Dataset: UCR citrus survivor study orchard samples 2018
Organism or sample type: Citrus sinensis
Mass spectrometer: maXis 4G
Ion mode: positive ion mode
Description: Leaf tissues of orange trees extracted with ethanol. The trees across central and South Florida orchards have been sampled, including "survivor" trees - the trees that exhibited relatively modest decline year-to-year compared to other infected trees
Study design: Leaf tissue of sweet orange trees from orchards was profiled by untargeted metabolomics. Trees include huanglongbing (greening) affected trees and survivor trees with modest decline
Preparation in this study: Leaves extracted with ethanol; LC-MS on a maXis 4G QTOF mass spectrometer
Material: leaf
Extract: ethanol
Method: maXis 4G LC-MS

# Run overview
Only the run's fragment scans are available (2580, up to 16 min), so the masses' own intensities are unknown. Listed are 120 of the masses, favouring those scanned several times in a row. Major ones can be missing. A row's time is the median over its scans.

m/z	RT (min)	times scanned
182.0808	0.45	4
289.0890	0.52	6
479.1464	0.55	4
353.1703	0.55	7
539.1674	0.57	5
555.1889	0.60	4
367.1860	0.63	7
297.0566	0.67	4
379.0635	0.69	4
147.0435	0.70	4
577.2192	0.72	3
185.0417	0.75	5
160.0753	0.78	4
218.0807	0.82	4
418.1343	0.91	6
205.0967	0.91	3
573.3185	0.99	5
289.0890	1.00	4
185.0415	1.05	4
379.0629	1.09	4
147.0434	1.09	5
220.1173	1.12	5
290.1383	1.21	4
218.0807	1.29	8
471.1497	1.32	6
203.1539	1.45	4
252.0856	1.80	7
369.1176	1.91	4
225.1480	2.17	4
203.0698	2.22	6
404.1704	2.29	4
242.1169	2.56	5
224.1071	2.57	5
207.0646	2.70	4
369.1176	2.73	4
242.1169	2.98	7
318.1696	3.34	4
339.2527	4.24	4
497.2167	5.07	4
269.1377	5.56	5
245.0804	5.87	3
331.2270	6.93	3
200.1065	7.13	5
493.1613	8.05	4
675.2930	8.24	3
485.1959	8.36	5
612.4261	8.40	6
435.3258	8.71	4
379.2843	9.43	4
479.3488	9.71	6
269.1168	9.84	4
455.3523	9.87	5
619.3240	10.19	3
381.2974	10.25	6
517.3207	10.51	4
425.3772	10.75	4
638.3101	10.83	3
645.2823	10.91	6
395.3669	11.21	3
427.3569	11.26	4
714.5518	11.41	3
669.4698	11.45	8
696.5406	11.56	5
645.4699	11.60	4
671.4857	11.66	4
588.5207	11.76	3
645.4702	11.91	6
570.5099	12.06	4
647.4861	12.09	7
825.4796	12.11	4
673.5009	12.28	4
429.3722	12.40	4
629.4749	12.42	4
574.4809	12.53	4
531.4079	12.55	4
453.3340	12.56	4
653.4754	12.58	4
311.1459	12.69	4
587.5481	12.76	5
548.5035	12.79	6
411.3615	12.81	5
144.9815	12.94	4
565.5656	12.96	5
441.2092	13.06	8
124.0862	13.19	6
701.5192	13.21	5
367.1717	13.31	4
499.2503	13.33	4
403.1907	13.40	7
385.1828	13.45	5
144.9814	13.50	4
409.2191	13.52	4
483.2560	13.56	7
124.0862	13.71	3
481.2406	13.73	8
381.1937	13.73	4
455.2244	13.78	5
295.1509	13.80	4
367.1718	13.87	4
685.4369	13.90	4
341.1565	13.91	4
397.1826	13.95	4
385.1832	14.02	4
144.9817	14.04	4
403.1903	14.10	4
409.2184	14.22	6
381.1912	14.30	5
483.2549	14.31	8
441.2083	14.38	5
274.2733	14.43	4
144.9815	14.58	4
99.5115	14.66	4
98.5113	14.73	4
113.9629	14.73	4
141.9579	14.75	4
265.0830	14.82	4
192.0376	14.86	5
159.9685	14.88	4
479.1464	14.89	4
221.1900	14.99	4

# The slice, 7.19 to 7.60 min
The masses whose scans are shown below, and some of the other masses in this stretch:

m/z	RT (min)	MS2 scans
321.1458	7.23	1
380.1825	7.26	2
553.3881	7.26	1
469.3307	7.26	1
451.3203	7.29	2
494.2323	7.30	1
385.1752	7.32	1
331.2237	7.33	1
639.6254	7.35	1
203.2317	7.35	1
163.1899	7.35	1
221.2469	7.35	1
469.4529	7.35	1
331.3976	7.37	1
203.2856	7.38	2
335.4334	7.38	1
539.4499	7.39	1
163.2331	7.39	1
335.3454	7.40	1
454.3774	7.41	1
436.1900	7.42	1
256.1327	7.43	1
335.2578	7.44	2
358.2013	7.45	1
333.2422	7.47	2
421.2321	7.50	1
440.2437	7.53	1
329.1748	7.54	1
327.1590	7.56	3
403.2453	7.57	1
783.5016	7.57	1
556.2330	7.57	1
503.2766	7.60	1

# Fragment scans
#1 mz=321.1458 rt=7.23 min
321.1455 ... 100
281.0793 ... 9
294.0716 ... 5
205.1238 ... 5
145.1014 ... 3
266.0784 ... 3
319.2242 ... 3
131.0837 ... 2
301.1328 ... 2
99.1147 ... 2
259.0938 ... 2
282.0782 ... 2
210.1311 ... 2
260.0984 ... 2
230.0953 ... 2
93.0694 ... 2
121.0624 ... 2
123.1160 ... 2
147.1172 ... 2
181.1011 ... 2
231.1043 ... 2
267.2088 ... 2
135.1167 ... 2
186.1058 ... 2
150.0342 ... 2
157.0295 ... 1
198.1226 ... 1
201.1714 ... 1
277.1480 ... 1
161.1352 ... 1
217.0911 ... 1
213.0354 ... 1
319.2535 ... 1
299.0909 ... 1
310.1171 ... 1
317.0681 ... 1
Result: Ion formula C19H22NaO3+; adduct and structure open. Another ion of the same compound would help confirm this.

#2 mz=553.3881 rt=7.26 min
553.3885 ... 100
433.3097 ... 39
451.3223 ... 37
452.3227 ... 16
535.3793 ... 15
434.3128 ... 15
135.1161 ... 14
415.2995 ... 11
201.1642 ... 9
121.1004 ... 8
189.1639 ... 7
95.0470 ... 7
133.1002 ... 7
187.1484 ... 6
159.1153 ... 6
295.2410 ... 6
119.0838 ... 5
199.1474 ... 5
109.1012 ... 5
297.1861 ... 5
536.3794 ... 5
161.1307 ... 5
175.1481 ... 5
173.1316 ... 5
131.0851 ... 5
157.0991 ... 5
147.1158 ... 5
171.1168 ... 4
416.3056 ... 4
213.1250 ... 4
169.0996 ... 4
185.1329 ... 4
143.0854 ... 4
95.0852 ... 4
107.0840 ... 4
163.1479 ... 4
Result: Ion formula C35H53O5+; adduct and structure open. This scan alone may not settle the call.

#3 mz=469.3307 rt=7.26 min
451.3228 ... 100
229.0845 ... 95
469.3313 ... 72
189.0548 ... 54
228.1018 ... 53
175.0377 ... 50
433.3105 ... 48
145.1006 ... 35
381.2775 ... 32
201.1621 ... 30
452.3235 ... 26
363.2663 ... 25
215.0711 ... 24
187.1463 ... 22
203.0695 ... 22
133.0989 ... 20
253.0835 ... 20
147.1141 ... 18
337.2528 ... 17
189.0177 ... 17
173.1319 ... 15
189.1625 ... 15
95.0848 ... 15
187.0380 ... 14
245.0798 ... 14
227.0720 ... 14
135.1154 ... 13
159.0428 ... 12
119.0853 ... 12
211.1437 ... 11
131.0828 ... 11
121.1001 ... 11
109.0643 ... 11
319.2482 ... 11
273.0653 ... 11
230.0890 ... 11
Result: Ion formula C30H45O4+; adduct and structure open.
Fragment ions:
95.0848: C7H11+
109.0643: C7H9O+
119.0853: C9H11+
121.1001: C9H13+
135.1154: C10H15+
145.1006: C11H13+
159.0428: C10H7O2+
173.1319: C13H17+
175.0377: C10H7O3+
187.0380: C11H7O3+
187.1463: C14H19+
189.1625: C14H21+
201.1621: C15H21+
203.0695: C12H11O3+
229.0845: C14H13O3+
245.0798: C14H13O4+
253.0835: C16H13O3+
363.2663: C26H35O+
381.2775: C26H37O2+ (loss of C4H8O2)
469.3313: C30H45O4+ (precursor)

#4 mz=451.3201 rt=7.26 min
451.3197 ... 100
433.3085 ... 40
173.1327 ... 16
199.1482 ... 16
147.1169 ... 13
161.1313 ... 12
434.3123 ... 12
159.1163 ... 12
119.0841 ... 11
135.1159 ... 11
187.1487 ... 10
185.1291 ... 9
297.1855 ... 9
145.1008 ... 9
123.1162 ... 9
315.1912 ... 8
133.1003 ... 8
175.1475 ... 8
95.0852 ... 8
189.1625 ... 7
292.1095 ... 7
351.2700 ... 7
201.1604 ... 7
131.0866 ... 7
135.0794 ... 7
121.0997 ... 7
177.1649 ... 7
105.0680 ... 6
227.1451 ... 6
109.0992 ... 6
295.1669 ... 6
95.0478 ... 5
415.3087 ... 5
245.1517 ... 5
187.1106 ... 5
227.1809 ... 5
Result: Ion formula C30H43O3+; adduct and structure open. This scan alone may not settle the call.
Fragment ions:
95.0478: C6H7O+
95.0852: C7H11+
119.0841: C9H11+
121.0997: C9H13+
123.1162: C9H15+
133.1003: C10H13+
135.0794: C9H11O+
135.1159: C10H15+
145.1008: C11H13+
147.1169: C11H15+
159.1163: C12H15+
161.1313: C12H17+
175.1475: C13H19+
187.1106: C13H15O+
189.1625: C14H21+
245.1517: C16H21O2+
295.1669: C20H23O2+
433.3085: C30H41O2+ (loss of H2O)
451.3197: C30H43O3+ (precursor)

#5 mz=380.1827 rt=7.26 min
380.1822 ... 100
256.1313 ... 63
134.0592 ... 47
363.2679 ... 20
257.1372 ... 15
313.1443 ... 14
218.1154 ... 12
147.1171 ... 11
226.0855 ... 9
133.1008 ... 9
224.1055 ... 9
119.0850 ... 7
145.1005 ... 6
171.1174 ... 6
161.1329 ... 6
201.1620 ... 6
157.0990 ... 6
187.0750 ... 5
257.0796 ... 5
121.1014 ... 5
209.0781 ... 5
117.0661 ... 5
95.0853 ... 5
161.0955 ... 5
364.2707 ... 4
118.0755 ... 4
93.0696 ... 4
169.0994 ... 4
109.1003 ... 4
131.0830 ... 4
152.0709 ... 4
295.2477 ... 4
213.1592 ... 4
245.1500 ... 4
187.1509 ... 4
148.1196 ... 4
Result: Likely formula C21H27NO4 ([M+Na]+, ion C21H27NNaO4+).
Ranked candidates for C21H27NO4 [M+Na]+:
C=C(C)C(Cc1c(OC)c2ccccc2n(C)c1=O)OC(=O)CC(C)C (in silico) (9%)
CCCCC(=O)OC1C=CC23CCN(C)c4ccc(OC)c(c42)OC3C1 (8%)
not listed (83%)
Fragment ions:
93.0696: C7H9+
95.0853: C7H11+
109.1003: C8H13+
119.0850: C9H11+
121.1014: C9H13+
133.1008: C10H13+
134.0592: C8H8NO+
145.1005: C11H13+
161.0955: C11H13O+
169.0994: C13H13+
187.0750: C12H11O2+
201.1620: C15H21+
209.0781: C9H14NaO4+
218.1154: C13H16NO2+
224.1055: C15H14NO+
226.0855: C14H12NO2+
245.1500: C14H22NaO2+
256.1313: C16H18NO2+
257.0796: C15H13O4+
380.1822: C21H27NNaO4+ (precursor)

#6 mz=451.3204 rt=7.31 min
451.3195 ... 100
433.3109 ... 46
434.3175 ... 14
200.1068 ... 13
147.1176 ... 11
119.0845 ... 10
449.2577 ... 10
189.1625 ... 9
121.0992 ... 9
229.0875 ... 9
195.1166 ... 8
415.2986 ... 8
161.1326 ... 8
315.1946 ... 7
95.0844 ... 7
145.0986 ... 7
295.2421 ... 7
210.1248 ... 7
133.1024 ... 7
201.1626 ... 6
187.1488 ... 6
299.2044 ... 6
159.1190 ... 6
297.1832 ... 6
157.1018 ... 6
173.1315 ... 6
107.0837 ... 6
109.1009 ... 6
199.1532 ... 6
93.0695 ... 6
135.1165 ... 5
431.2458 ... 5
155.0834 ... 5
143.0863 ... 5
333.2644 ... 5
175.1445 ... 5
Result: Ion formula C30H43O3+; adduct and structure open. This scan alone may not settle the call.

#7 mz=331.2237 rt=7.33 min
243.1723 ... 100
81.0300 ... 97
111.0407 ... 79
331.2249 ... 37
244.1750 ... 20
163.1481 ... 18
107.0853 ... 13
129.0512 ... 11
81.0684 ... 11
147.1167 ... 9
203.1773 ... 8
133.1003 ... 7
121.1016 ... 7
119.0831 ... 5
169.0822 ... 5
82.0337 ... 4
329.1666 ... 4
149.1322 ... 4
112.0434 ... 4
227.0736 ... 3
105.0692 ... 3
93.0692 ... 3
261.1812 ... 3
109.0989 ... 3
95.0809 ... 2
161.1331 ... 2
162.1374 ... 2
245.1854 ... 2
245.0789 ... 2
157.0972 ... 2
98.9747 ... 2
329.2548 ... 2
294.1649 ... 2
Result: Likely formula C19H32O3 ([M+Na]+, ion C19H32NaO3+).
Ranked candidates for C19H32O3 [M+Na]+:
CC1=CC2C(CC1OC(=O)C(C)C)C(C)CCC2C(C)(C)O (23%)
not listed (77%)
Fragment ions:
81.0300: C3H6NaO+
107.0853: C8H11+
111.0407: C4H8NaO2+
129.0512: C4H10NaO3+
133.1003: C10H13+
147.1167: C11H15+
163.1481: C12H19+
169.0822: C7H14NaO3+
243.1723: C17H23O+
331.2249: C19H32NaO3+ (precursor)

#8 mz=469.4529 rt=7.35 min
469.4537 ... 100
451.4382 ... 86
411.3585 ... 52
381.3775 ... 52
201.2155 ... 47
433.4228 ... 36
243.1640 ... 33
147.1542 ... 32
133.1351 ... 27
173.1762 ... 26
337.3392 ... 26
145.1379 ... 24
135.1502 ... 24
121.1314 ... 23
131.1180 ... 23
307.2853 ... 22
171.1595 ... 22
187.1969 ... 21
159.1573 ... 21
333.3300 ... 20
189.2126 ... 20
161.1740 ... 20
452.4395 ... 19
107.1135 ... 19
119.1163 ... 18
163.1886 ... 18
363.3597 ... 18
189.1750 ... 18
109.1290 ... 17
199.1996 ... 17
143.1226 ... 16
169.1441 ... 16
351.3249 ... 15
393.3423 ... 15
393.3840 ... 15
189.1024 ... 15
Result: Low-mass fragments fit 171.1595 C8H19N4+, 131.1180 C6H15N2O+.

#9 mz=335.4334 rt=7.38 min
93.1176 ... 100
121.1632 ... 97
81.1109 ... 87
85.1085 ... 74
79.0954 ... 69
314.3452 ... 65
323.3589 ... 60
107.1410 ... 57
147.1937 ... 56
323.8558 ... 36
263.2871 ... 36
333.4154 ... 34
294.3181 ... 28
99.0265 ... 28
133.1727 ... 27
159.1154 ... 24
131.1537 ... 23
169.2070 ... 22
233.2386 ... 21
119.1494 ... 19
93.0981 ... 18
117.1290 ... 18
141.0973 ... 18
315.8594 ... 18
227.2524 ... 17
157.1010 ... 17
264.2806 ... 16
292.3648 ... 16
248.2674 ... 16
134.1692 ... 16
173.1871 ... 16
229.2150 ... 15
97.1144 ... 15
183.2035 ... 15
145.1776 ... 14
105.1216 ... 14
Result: Low-mass fragments fit 131.1537 C7H19N2+.

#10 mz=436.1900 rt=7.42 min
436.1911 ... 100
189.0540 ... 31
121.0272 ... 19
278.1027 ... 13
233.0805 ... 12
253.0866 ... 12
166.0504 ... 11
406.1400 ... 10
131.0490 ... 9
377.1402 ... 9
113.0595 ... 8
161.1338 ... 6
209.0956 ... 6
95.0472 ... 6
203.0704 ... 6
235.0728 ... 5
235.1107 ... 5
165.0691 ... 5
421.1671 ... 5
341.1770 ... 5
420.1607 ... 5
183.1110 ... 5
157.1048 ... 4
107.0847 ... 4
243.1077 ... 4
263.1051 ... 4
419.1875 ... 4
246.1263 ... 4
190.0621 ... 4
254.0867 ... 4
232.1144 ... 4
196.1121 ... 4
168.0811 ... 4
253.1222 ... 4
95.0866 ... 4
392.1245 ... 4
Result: Low-mass fragments fit 113.0595 C6H9O2+, 107.0847 C8H11+.

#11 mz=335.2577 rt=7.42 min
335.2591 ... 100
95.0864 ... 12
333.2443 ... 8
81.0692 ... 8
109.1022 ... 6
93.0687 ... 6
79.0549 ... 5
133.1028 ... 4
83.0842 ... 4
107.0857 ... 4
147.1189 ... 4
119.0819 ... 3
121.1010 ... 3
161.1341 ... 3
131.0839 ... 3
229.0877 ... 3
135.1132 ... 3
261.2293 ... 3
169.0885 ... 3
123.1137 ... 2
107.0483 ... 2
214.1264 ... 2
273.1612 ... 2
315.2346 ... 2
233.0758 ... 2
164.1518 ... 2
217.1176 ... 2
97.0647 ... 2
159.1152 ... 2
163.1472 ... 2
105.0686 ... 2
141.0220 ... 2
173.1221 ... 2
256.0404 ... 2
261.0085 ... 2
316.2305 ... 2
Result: Low-mass fragments fit 163.1472 C12H19+, 121.1010 C9H13+, 107.0857 C8H11+, 105.0686 C8H9+, 97.0647 C6H9O+, 93.0687 C7H9+, 81.0692 C6H9+.

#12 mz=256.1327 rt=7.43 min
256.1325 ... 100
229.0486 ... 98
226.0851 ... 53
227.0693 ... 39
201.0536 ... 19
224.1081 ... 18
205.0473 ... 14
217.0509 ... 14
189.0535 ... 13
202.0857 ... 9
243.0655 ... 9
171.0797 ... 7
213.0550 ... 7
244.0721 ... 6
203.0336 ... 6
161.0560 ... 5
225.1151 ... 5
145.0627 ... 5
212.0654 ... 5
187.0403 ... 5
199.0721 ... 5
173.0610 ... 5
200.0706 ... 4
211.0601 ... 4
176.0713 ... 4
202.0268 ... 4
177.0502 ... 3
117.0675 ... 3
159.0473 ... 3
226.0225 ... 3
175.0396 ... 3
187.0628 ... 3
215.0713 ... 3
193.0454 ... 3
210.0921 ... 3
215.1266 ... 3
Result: Probably not a sample metabolite as such: calcium adduct ion, CaC10H22N3O2+.

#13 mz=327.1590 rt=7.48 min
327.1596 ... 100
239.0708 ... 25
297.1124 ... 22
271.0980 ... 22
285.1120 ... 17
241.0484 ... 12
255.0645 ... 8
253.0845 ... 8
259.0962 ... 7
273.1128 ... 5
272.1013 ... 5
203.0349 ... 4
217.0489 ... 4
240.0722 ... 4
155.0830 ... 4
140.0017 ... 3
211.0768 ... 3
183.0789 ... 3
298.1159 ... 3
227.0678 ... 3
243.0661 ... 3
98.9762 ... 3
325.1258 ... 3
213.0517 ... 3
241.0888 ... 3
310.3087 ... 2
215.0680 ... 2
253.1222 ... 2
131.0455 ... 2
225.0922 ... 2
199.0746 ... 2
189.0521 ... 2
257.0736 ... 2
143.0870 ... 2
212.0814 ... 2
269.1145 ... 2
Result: Precursor loses C3H6 to 285.1120, C5H8 to 259.0962.

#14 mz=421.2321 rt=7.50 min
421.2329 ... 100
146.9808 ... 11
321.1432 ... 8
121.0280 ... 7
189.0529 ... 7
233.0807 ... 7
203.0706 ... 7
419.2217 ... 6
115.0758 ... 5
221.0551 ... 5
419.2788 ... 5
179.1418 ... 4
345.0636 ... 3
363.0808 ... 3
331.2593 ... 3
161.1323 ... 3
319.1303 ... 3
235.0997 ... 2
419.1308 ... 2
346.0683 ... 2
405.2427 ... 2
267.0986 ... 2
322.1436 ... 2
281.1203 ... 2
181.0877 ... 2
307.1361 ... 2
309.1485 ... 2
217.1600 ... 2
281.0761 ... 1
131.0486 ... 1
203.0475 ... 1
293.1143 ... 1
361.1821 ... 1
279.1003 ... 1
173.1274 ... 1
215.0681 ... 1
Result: [M+Na]+ of C18H39O7P; best candidate, uncertain: Tri(butoxyethyl)phosphate, CCCCOCCOP(=O)(OCCOCCCC)OCCOCCCC.

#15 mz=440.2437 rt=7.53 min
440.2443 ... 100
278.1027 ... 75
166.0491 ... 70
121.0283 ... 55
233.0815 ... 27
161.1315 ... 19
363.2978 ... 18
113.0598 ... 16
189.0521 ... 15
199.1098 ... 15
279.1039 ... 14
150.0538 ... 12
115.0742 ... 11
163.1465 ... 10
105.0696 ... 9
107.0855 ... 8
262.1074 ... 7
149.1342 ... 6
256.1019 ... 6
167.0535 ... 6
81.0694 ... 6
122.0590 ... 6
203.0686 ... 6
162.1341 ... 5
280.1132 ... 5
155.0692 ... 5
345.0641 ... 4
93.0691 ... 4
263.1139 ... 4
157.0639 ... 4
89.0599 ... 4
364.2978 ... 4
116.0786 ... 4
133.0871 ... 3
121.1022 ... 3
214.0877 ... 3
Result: Low-mass fragments fit 163.1465 C12H19+, 161.1315 C12H17+, 113.0598 C6H9O2+, 107.0855 C8H11+, 105.0696 C8H9+, 93.0691 C7H9+, 81.0694 C6H9+.

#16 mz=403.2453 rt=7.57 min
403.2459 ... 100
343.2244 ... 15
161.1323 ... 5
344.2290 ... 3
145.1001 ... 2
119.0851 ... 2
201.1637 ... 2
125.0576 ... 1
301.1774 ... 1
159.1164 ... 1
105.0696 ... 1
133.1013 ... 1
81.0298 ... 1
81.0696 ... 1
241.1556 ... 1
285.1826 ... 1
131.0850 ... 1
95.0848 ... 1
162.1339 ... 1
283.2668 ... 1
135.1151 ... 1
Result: Precursor loses C2H4O2 to 343.2244. Low-mass fragments fit 161.1323 C12H17+, 159.1164 C12H15+, 145.1001 C11H13+, 119.0851 C9H11+, 105.0696 C8H9+, 81.0696 C6H9+.

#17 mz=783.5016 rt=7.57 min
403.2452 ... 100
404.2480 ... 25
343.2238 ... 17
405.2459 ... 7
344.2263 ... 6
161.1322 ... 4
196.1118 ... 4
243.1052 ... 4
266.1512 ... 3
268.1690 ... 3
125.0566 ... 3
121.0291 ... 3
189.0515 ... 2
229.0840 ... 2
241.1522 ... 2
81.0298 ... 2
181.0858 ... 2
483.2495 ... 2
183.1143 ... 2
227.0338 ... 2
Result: Best ion formula, uncertain: C44H72NaO10+. Likely class: Prenol lipids.
Fragment ions:
161.1322: C12H17+
405.2459: C20H37O8+

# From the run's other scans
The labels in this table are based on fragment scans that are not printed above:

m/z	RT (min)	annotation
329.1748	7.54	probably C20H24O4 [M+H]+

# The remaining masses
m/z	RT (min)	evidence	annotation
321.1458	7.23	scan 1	probably C19H22NaO3+
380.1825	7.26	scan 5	probably C21H27NO4 [M+Na]+
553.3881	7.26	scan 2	probably C35H53O5+
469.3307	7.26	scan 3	C30H45O4+
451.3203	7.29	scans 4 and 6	probably C30H43O3+
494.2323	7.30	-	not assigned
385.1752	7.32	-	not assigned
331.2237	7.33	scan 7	probably C19H32O3 [M+Na]+
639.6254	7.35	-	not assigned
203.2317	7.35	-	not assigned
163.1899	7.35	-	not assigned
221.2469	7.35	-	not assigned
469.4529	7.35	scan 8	not assigned
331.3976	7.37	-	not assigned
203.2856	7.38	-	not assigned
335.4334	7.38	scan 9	not assigned
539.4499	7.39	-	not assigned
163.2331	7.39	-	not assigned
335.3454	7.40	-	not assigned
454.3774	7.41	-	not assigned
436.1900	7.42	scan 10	not assigned
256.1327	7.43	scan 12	probably a calcium adduct ion
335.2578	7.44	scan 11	not assigned
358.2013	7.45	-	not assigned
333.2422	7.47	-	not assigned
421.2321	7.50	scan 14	tentatively Tri(butoxyethyl)phosphate, C18H39O7P [M+Na]+, usually a lab contaminant
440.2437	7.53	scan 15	not assigned
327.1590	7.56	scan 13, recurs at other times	not assigned (perhaps background, or a peak's tail)
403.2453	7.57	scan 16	not assigned
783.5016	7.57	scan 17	tentatively C44H72NaO10+
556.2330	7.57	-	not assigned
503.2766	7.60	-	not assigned